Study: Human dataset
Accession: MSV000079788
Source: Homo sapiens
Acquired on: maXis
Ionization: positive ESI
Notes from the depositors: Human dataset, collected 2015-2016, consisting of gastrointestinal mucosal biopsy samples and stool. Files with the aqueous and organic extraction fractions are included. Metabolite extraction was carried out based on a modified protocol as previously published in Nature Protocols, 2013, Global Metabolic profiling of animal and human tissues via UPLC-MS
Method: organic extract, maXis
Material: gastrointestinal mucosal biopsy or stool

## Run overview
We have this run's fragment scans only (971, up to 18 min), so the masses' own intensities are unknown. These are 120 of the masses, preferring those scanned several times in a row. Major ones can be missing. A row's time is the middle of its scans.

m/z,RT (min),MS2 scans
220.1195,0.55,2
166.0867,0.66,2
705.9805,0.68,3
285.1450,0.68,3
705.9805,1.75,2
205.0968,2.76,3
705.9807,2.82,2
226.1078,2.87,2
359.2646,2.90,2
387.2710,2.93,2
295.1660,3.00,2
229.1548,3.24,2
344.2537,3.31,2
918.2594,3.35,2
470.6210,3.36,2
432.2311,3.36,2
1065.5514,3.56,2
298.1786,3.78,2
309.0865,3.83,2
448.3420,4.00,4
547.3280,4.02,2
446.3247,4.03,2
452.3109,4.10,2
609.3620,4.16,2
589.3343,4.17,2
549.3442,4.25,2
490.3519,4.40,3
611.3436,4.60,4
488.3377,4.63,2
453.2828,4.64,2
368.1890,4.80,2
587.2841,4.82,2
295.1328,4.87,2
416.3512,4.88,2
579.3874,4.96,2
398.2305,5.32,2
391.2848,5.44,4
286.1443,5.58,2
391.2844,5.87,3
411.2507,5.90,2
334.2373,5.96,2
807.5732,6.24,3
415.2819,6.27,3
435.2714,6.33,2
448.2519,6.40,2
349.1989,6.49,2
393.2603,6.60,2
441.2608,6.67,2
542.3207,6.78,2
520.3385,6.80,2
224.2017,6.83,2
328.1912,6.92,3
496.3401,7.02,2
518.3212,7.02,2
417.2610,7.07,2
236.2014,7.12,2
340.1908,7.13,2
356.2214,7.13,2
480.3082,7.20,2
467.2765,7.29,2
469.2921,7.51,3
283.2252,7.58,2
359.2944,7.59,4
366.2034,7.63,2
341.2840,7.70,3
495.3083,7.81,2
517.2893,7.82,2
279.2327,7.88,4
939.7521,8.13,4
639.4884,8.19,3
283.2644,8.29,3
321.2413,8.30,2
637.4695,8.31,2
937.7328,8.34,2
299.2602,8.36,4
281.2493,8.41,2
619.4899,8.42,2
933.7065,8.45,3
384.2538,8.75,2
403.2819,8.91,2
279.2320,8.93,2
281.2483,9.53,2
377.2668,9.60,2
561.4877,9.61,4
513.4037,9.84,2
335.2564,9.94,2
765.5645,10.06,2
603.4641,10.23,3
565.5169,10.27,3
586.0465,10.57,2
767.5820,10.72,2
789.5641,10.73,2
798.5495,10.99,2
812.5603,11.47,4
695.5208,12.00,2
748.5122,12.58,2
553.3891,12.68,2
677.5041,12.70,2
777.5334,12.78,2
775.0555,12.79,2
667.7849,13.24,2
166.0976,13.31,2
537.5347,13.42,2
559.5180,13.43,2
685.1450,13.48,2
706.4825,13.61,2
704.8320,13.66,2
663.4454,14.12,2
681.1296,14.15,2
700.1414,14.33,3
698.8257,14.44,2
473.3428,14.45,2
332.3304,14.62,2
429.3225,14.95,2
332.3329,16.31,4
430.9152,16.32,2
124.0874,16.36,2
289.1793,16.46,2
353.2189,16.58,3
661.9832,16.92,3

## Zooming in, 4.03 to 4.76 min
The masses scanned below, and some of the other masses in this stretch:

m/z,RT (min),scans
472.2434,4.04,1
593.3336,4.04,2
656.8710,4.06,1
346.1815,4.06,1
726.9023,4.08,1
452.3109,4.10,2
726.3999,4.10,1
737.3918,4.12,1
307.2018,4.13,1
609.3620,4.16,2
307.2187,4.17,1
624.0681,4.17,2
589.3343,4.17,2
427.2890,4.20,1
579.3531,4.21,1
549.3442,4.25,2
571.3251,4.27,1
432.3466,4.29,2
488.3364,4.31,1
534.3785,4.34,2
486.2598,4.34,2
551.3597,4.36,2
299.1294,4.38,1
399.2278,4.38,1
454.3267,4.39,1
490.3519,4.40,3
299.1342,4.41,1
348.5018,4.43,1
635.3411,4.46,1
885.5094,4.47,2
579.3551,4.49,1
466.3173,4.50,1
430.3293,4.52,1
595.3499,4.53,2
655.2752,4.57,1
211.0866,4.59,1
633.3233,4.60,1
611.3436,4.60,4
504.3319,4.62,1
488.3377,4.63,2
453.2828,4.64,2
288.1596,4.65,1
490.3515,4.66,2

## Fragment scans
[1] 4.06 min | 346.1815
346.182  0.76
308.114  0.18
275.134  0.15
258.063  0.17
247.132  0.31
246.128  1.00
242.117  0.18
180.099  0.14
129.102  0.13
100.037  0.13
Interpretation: Not annotated.

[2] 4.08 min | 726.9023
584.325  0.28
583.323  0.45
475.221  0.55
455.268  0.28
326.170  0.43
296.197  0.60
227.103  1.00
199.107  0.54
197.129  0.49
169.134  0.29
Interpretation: Low-mass fragments fit 169.134 C9H17N2O+.

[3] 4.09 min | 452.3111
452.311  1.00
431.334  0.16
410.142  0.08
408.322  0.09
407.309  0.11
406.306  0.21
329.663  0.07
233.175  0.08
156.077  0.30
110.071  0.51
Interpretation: C24H42N3O5+; most likely C24H41N3O5 as [M+H]+. No structure assigned. Estimated probability 0.89. Likely class: Carboxylic acids and derivatives. A better scan would help confirm this.
Fragment ions: 452.311: C24H42N3O5+ precursor | 408.322: C23H42N3O3+ loss of CO2 | 406.306: C23H40N3O3+ loss of CH2O2 | 233.175: C12H25O4+ | 156.077: C6H10N3O2+ | 110.071: C5H8N3+
Ranked candidates for C24H41N3O5 [M+H]+: 11% O=C(O)CCCCCCCCCCCCCCCCC(=O)NC(Cc1cnc[nH]1)C(=O)O (in silico) | 4% O=C(CCCCCCCC1OC1CCCCCCCCO)NC(Cc1cnc[nH]1)C(=O)O (in silico) | 85% other

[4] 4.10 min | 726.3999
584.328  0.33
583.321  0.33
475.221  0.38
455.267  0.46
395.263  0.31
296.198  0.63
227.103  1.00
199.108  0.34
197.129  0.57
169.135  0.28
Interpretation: Low-mass fragments fit 169.135 C9H17N2O+.

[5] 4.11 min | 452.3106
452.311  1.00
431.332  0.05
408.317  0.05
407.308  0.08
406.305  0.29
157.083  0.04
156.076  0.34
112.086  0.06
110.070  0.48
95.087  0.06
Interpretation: C24H42N3O5+; most likely C24H41N3O5 as [M+H]+. No structure assigned.

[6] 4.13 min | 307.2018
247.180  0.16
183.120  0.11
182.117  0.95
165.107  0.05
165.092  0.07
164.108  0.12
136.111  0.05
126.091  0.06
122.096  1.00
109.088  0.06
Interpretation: Ion formula probably C17H27N2O3+. Estimated probability 0.51.
Fragment ions: 247.180: C15H23N2O+ loss of C2H4O2 | 182.117: C10H16NO2+ loss of C7H11NO | 164.108: C10H14NO+ loss of C7H13NO2 | 136.111: C9H14N+ loss of C8H13NO3 | 126.091: C7H12NO+ loss of C10H15NO2 | 122.096: C8H12N+ loss of C9H15NO3

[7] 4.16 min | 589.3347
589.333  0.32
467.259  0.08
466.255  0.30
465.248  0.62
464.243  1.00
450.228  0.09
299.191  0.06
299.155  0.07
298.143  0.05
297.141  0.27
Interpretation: No confident match or formula.

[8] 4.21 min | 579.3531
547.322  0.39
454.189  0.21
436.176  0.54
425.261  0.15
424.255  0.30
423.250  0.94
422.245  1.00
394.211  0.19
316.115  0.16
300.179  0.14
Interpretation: Ion formula probably C33H47N4O5+. Estimated probability 0.59.
Fragment ions: 547.322: C32H43N4O4+ loss of CH4O | 423.250: C27H35O4+ loss of C6H12N4O | 394.211: C23H28N3O3+ loss of C10H19NO2 | 316.115: C17H18NO5+ | 300.179: C15H26NO5+

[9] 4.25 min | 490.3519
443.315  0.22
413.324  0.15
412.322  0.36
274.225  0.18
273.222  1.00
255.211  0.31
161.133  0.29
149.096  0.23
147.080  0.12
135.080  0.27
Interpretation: C29H48NO5+; most likely C29H47NO5 as [M+H]+. No structure assigned. Estimated probability 0.95. Likely class: Steroids and steroid derivatives.
Fragment ions: 443.315: C28H43O4+ loss of CH5NO | 412.322: C27H42NO2+ loss of C2H6O3 | 273.222: C19H29O+ | 255.211: C19H27+ | 161.133: C12H17+ | 149.096: C10H13O+ | 147.080: C10H11O+ | 135.080: C9H11O+
Ranked candidates for C29H47NO5 [M+H]+: 10% CC(=O)OC1CC(CO)CNC12OC1CC3C4CCC5CC(O)CCC5(C)C4CCC3(C)C1C2C (in silico) | 90% other

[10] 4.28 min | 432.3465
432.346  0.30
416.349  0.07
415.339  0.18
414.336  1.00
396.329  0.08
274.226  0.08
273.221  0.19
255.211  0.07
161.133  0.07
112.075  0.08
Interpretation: C27H46NO3+; most likely C27H45NO3 as [M+H]+. No structure assigned. Estimated probability 0.92. Likely class: Steroids and steroid derivatives.
Fragment ions: 432.346: C27H46NO3+ precursor | 414.336: C27H44NO2+ loss of H2O | 273.221: C19H29O+ loss of C8H17NO2 | 255.211: C19H27+ loss of C8H19NO3 | 161.133: C12H17+ | 112.075: C6H10NO+
Ranked candidates for C27H45NO3 [M+H]+: 18% CC1CNC2C(C)C3C(CC4C5CCC6CC(O)CCC6(C)C5CCC43C)OC2(O)C1 | 6% CC1CNC2(CC1O)OC1CC3C4CCC5CC(O)CCC5(C)C4CCC3(C)C1C2C | 3% Peimine, CC1CCC2N(C1)CC1C3CC4C(CC(O)C5CC(O)CCC54C)C3CCC1C2(C)O | 73% other

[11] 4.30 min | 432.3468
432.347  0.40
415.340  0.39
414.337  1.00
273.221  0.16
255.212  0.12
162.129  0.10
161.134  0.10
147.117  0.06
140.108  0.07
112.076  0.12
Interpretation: Tentatively CC1CNC2C(C)C3C(CC4C5CCC6CC(O)CCC6(C)C5CCC43C)OC2(O)C1 or a related isomer (C27H45NO3, [M+H]+). Estimated probability 0.50. Likely class: Steroids and steroid derivatives.
Fragment ions: 432.347: C27H46NO3+ precursor | 414.337: C27H44NO2+ loss of H2O | 273.221: C19H29O+ loss of C8H17NO2 | 255.212: C19H27+ loss of C8H19NO3 | 147.117: C11H15+ | 140.108: C8H14NO+ | 112.076: C6H10NO+
Ranked candidates for C27H45NO3 [M+H]+: 18% CC1CNC2C(C)C3C(CC4C5CCC6CC(O)CCC6(C)C5CCC43C)OC2(O)C1 | 6% CC1CNC2(CC1O)OC1CC3C4CCC5CC(O)CCC5(C)C4CCC3(C)C1C2C | 3% Peimine, CC1CCC2N(C1)CC1C3CC4C(CC(O)C5CC(O)CCC54C)C3CCC1C2(C)O | 73% other

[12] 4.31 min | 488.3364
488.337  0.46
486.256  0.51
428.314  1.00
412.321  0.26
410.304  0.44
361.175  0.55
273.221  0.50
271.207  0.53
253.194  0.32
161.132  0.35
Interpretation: C29H46NO5+; most likely C29H45NO5 as [M+H]+. No structure assigned. Estimated probability 0.86. Likely class: Steroids and steroid derivatives.
Fragment ions: 488.337: C29H46NO5+ precursor | 428.314: C27H42NO3+ loss of C2H4O2 | 412.321: C27H42NO2+ loss of C2H4O3 | 410.304: C27H40NO2+ loss of C2H6O3 | 273.221: C19H29O+ | 271.207: C19H27O+ | 253.194: C19H25+ | 161.132: C12H17+
Ranked candidates for C29H45NO5 [M+H]+: 10% CC(=O)OC1CCC2(C)C(CCC3C2CCC2(C)C3CC3OC4(OCC(C)CC4=NO)C(C)C32)C1 | 4% CC(=O)OC1CCC2(C)C(CCC3C2CCC2(C)C3CC3OC4(CC(C)CO4)C(=NO)C(C)C32)C1 | 86% other

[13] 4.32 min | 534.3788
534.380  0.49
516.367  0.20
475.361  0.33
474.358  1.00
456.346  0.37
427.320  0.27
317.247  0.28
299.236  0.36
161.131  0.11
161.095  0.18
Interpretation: C31H52NO6+; most likely C31H51NO6 as [M+H]+. No structure assigned. Estimated probability 0.73.
Fragment ions: 534.380: C31H52NO6+ precursor | 516.367: C31H50NO5+ loss of H2O | 474.358: C29H48NO4+ loss of C2H4O2 | 456.346: C29H46NO3+ loss of C2H6O3 | 427.320: C28H43O3+ loss of C3H9NO3 | 317.247: C21H33O2+ | 299.236: C21H31O+ | 161.131: C12H17+ | 161.095: C11H13O+

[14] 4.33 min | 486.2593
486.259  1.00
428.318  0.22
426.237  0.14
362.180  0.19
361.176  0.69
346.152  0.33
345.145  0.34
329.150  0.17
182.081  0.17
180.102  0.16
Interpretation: C26H36N3O6+; most likely C26H35N3O6 as [M+H]+. No structure assigned. Estimated probability 0.72.
Fragment ions: 486.259: C26H36N3O6+ precursor | 426.237: C24H32N3O4+ loss of C2H4O2 | 361.176: C19H25N2O5+ loss of C7H11NO | 345.145: C18H21N2O5+ loss of C8H15NO | 182.081: C9H12NO3+ | 180.102: C10H14NO2+

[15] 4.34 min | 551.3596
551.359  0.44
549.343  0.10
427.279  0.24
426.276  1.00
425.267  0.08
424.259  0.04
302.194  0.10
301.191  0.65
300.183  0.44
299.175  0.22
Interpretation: Ion formula probably C32H47N4O4+. Estimated probability 0.50.
Fragment ions: 551.359: C32H47N4O4+ precursor | 425.267: C27H37O4+ loss of C5H10N4 | 301.191: C18H25N2O2+ | 299.175: C18H23N2O2+

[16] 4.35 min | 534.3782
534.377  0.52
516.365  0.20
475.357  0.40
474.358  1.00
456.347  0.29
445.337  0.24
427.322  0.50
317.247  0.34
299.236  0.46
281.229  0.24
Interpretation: Ion formula probably C31H52NO6+. Estimated probability 0.73.
Fragment ions: 534.377: C31H52NO6+ precursor | 516.365: C31H50NO5+ loss of H2O | 474.358: C29H48NO4+ loss of C2H4O2 | 456.347: C29H46NO3+ loss of C2H6O3 | 427.322: C28H43O3+ loss of C3H9NO3 | 317.247: C21H33O2+ | 299.236: C21H31O+

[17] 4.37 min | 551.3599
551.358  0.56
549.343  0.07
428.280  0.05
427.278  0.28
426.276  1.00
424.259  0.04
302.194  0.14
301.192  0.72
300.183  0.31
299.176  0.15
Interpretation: Ion formula probably C32H47N4O4+. Estimated probability 0.50.
Fragment ions: 551.358: C32H47N4O4+ precursor | 301.192: C18H25N2O2+ | 299.176: C18H23N2O2+

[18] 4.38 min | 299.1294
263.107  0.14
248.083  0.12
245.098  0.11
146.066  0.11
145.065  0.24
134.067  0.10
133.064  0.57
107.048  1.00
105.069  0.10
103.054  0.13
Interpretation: [M+H]+ of C18H18O4: Enterolactone, O=C1OCC(Cc2cccc(O)c2)C1Cc1cccc(O)c1, or an isomer much like it. Estimated probability 0.94. Likely class: Furanoid lignans.
Fragment ions: 263.107: C18H15O2+ loss of 2 H2O | 245.098: C18H13O+ loss of 3 H2O | 145.065: C10H9O+ loss of C8H10O3 | 133.064: C9H9O+ loss of C9H10O3 | 107.048: C7H7O+ loss of C11H12O3 | 105.069: C8H9+ loss of C10H10O4 | 103.054: C8H7+ loss of C10H12O4
Ranked candidates for C18H18O4 [M+H]+: 43% Enterolactone, O=C1OCC(Cc2cccc(O)c2)C1Cc1cccc(O)c1 | 57% other

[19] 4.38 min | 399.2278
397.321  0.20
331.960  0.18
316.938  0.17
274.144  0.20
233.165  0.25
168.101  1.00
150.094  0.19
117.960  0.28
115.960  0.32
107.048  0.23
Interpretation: The ion is C23H31N2O4+. A better scan would help confirm this. Much of the strong signal is not assigned to this ion.

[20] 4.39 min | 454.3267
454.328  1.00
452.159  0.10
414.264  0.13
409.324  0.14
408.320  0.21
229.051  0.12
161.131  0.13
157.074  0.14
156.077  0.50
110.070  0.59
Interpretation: Neutral losses: CH2O2 to 408.320.

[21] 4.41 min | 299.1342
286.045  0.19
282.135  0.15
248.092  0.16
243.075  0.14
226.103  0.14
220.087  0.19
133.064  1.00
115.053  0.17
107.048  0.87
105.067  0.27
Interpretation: No annotation.

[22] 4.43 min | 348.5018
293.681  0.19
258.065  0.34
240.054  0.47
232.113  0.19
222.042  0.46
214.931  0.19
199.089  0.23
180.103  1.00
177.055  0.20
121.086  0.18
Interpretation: Low-mass fragments fit 121.086 C5H13O3+.

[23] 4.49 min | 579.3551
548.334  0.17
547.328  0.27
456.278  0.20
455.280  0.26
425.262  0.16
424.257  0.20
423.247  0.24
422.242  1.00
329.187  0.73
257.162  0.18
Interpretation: Neutral losses: CH4O to 547.328.

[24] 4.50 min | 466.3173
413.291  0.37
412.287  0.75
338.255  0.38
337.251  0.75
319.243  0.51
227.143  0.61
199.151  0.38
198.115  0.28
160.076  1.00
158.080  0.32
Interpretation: [M+H]+ of C26H43NO6: glycocholic acid, CC(CCC(=O)NCC(=O)O)C1CCC2C3C(O)CC4CC(O)CCC4(C)C3CC(O)C12C, or an isomer much like it. Estimated probability 0.98. Likely class: Steroids and steroid derivatives.
Fragment ions: 412.287: C26H38NO3+ loss of 3 H2O | 338.255: C16H36NO6+ loss of C10H8 | 337.251: C24H33O+ | 319.243: C24H31+ | 227.143: C16H19O+ | 160.076: C10H10NO+ | 158.080: C7H12NO3+
Ranked candidates for C26H43NO6 [M+H]+: 48% glycocholic acid, CC(CCC(=O)NCC(=O)O)C1CCC2C3C(O)CC4CC(O)CCC4(C)C3CC(O)C12C | 9% CC(CCC(=O)NCC(=O)O)C1CCC2C3(O)CCC4CC(O)CCC4(C)C3CC(O)C12C | 43% other

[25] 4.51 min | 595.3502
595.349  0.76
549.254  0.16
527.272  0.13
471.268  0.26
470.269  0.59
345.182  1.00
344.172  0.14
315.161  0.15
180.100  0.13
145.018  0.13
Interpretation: Unassigned.

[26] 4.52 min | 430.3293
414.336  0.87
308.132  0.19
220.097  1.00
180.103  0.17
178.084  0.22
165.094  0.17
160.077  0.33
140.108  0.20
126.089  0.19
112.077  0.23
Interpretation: Ion formula probably C27H44NO3+. A better scan would help confirm this.

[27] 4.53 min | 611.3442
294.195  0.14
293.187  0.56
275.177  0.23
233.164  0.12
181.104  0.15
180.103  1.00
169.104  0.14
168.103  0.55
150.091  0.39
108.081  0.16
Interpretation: C33H47N4O7+; most likely C33H46N4O7 as [M+H]+. No structure assigned. Estimated probability 0.81. Likely class: Tetrapyrroles and derivatives.
Fragment ions: 294.195: C19H24N3+ | 293.187: C16H25N2O3+ | 233.164: C14H21N2O+ | 180.103: C10H14NO2+ | 168.103: C9H14NO2+ | 150.091: C9H12NO+ | 108.081: C7H10N+

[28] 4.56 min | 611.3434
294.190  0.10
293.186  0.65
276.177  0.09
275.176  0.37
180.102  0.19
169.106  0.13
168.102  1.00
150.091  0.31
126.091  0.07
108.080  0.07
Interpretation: Ion formula probably C33H47N4O7+. Estimated probability 0.85. Likely class: Tetrapyrroles and derivatives.
Fragment ions: 293.186: C16H25N2O3+ | 275.176: C16H23N2O2+ | 180.102: C10H14NO2+ | 168.102: C9H14NO2+ | 150.091: C9H12NO+ | 126.091: C7H12NO+ | 108.080: C7H10N+

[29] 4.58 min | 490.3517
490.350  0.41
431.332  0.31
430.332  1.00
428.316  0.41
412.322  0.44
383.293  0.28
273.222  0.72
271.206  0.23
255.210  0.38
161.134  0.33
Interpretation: C29H48NO5+; most likely C29H47NO5 as [M+H]+. No structure assigned. Estimated probability 0.86. Likely class: Steroids and steroid derivatives.
Fragment ions: 490.350: C29H48NO5+ precursor | 430.332: C27H44NO3+ loss of C2H4O2 | 428.316: C27H42NO3+ loss of C2H6O2 | 412.322: C27H42NO2+ loss of C2H6O3 | 383.293: C26H39O2+ loss of C3H9NO3 | 273.222: C19H29O+ | 271.206: C19H27O+ | 255.210: C19H27+
Ranked candidates for C29H47NO5 [M+H]+: 10% CC(=O)OC1CC(CO)CNC12OC1CC3C4CCC5CC(O)CCC5(C)C4CCC3(C)C1C2C (in silico) | 3% CC(=O)OC1CCC2(C)C(CCC3C2CCC2(C)C3CC3OC4(NCC(CO)CC4O)C(C)C32)C1 (in silico) | 87% other

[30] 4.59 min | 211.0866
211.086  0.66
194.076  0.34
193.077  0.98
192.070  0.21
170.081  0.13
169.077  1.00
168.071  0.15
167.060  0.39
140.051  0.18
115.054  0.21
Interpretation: Neutral losses: H2O to 193.077, C2H2O to 169.077. Tentative formulas, best first: C13H11N2O+ 0.84. If right, neutral C13H10N2O, [M+H]+. Under C13H11N2O+: fragment formulas: 193.077 C13H9N2+, 169.077 C11H9N2+, 167.060 C11H7N2+, 115.054 C9H7+. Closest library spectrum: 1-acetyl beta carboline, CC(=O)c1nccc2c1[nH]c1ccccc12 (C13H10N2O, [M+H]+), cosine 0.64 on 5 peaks; too weak to name it.

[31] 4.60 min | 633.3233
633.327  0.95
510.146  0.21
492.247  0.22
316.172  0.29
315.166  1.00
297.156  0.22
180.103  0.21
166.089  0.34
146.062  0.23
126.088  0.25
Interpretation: Appears at about the same time as scan 27, and together they fit one molecule, C33H46N4O7, as [M+H]+ there and [M+Na]+ here. So this ion is probably C33H46N4NaO7+.
Fragment ions: 633.327: C33H46N4NaO7+ precursor | 180.103: C10H14NO2+ | 126.088: C5H13NNaO+

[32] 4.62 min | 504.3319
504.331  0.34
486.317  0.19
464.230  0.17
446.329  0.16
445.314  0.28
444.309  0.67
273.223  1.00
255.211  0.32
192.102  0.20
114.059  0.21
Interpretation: Ion formula probably C29H46NO6+.

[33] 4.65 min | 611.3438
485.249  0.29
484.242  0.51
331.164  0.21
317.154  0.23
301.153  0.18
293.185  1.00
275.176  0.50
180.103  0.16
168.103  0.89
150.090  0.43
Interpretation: C33H47N4O7+; most likely C33H46N4O7 as [M+H]+. No structure assigned. Estimated probability 0.79. Likely class: Tetrapyrroles and derivatives. A better scan would help confirm this.
Fragment ions: 485.249: C28H37O7+ loss of C5H10N4 | 484.242: C26H34N3O6+ loss of C7H13NO | 331.164: C18H23N2O4+ | 317.154: C22H21O2+ | 301.153: C17H21N2O3+ | 293.185: C16H25N2O3+ | 275.176: C16H23N2O2+ | 168.103: C9H14NO2+

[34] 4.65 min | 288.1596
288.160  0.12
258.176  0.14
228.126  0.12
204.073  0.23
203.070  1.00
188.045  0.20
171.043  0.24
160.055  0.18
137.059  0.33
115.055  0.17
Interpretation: The ion is C17H22NO3+. Estimated probability 0.98.
Fragment ions: 288.160: C17H22NO3+ precursor | 203.070: C12H11O3+ loss of C5H11N | 171.043: C11H7O2+ loss of C6H15NO | 137.059: C8H9O2+ loss of C9H13NO | 115.055: C9H7+ loss of C8H15NO3

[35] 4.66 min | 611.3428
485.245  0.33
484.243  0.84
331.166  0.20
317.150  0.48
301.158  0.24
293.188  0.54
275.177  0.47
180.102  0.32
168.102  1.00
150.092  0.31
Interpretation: C33H47N4O7+; most likely C33H46N4O7 as [M+H]+. No structure assigned. Estimated probability 0.88. Likely class: Tetrapyrroles and derivatives.
Fragment ions: 317.150: C17H21N2O4+ | 301.158: C22H21O+ | 180.102: C10H14NO2+ | 168.102: C9H14NO2+ | 150.092: C9H12NO+

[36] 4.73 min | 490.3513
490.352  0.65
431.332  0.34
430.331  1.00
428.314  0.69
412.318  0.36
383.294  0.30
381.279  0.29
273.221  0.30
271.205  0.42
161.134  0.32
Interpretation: C29H48NO5+; most likely C29H47NO5 as [M+H]+. No structure assigned. Estimated probability 0.86. Likely class: Steroids and steroid derivatives.
Fragment ions: 490.352: C29H48NO5+ precursor | 430.331: C27H44NO3+ loss of C2H4O2 | 428.314: C27H42NO3+ loss of C2H6O2 | 412.318: C27H42NO2+ loss of C2H6O3 | 383.294: C26H39O2+ loss of C3H9NO3 | 381.279: C26H37O2+ | 273.221: C19H29O+ | 271.205: C19H27O+
Ranked candidates for C29H47NO5 [M+H]+: 10% CC(=O)OC1CC(CO)CNC12OC1CC3C4CCC5CC(O)CCC5(C)C4CCC3(C)C1C2C (in silico) | 3% CC(=O)OC1CCC2(C)C(CCC3C2CCC2(C)C3CC3OC4(NCC(CO)CC4O)C(C)C32)C1 (in silico) | 87% other

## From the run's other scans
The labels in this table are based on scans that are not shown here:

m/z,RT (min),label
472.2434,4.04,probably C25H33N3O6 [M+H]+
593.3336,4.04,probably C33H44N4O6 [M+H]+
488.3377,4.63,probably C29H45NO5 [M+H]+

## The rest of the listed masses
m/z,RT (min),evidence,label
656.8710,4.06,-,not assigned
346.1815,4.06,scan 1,not assigned
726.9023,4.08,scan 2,not assigned
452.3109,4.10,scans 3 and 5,probably C24H41N3O5 [M+H]+
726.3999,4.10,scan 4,not assigned
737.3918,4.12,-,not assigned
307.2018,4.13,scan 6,tentatively C17H27N2O3+
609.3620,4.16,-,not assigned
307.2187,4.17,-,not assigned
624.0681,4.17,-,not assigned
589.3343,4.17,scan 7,not assigned
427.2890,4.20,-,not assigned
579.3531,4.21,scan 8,tentatively C33H47N4O5+
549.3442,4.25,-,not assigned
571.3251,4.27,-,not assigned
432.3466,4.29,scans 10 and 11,"tentatively CC1CNC2C(C)C3C(CC4C5CCC6CC(O)CCC6(C)C5CCC43C)OC2(O)C1 or an isomer, C27H45NO3 [M+H]+"
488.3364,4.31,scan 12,probably C29H45NO5 [M+H]+
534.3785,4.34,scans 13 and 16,probably C31H51NO6 [M+H]+
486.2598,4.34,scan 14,probably C26H35N3O6 [M+H]+
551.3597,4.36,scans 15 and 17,tentatively C32H47N4O4+
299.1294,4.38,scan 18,"Enterolactone or an isomer, C18H18O4 [M+H]+"
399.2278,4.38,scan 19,probably C23H31N2O4+ (the spectrum may be mixed)
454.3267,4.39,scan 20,not assigned
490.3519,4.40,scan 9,probably C29H47NO5 [M+H]+
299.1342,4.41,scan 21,not assigned
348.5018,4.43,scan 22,not assigned
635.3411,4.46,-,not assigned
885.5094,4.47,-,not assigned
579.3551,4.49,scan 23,not assigned
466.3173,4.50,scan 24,"glycocholic acid or an isomer, C26H43NO6 [M+H]+"
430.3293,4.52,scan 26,tentatively C27H44NO3+
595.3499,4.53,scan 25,not assigned
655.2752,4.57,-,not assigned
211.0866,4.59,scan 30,not assigned
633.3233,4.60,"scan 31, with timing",probably [M+Na]+ of the molecule that gives 611.3436 (C33H46N4O7)
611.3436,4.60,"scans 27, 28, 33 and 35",probably C33H46N4O7 [M+H]+
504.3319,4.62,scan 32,tentatively C29H46NO6+
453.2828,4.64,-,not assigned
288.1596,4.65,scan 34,C17H22NO3+
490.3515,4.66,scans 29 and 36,probably C29H47NO5 [M+H]+

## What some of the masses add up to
- At 4.60 min, 2 masses probably come from one molecule, C33H46N4O7: 611.3436 [M+H]+ and 633.3233 [M+Na]+.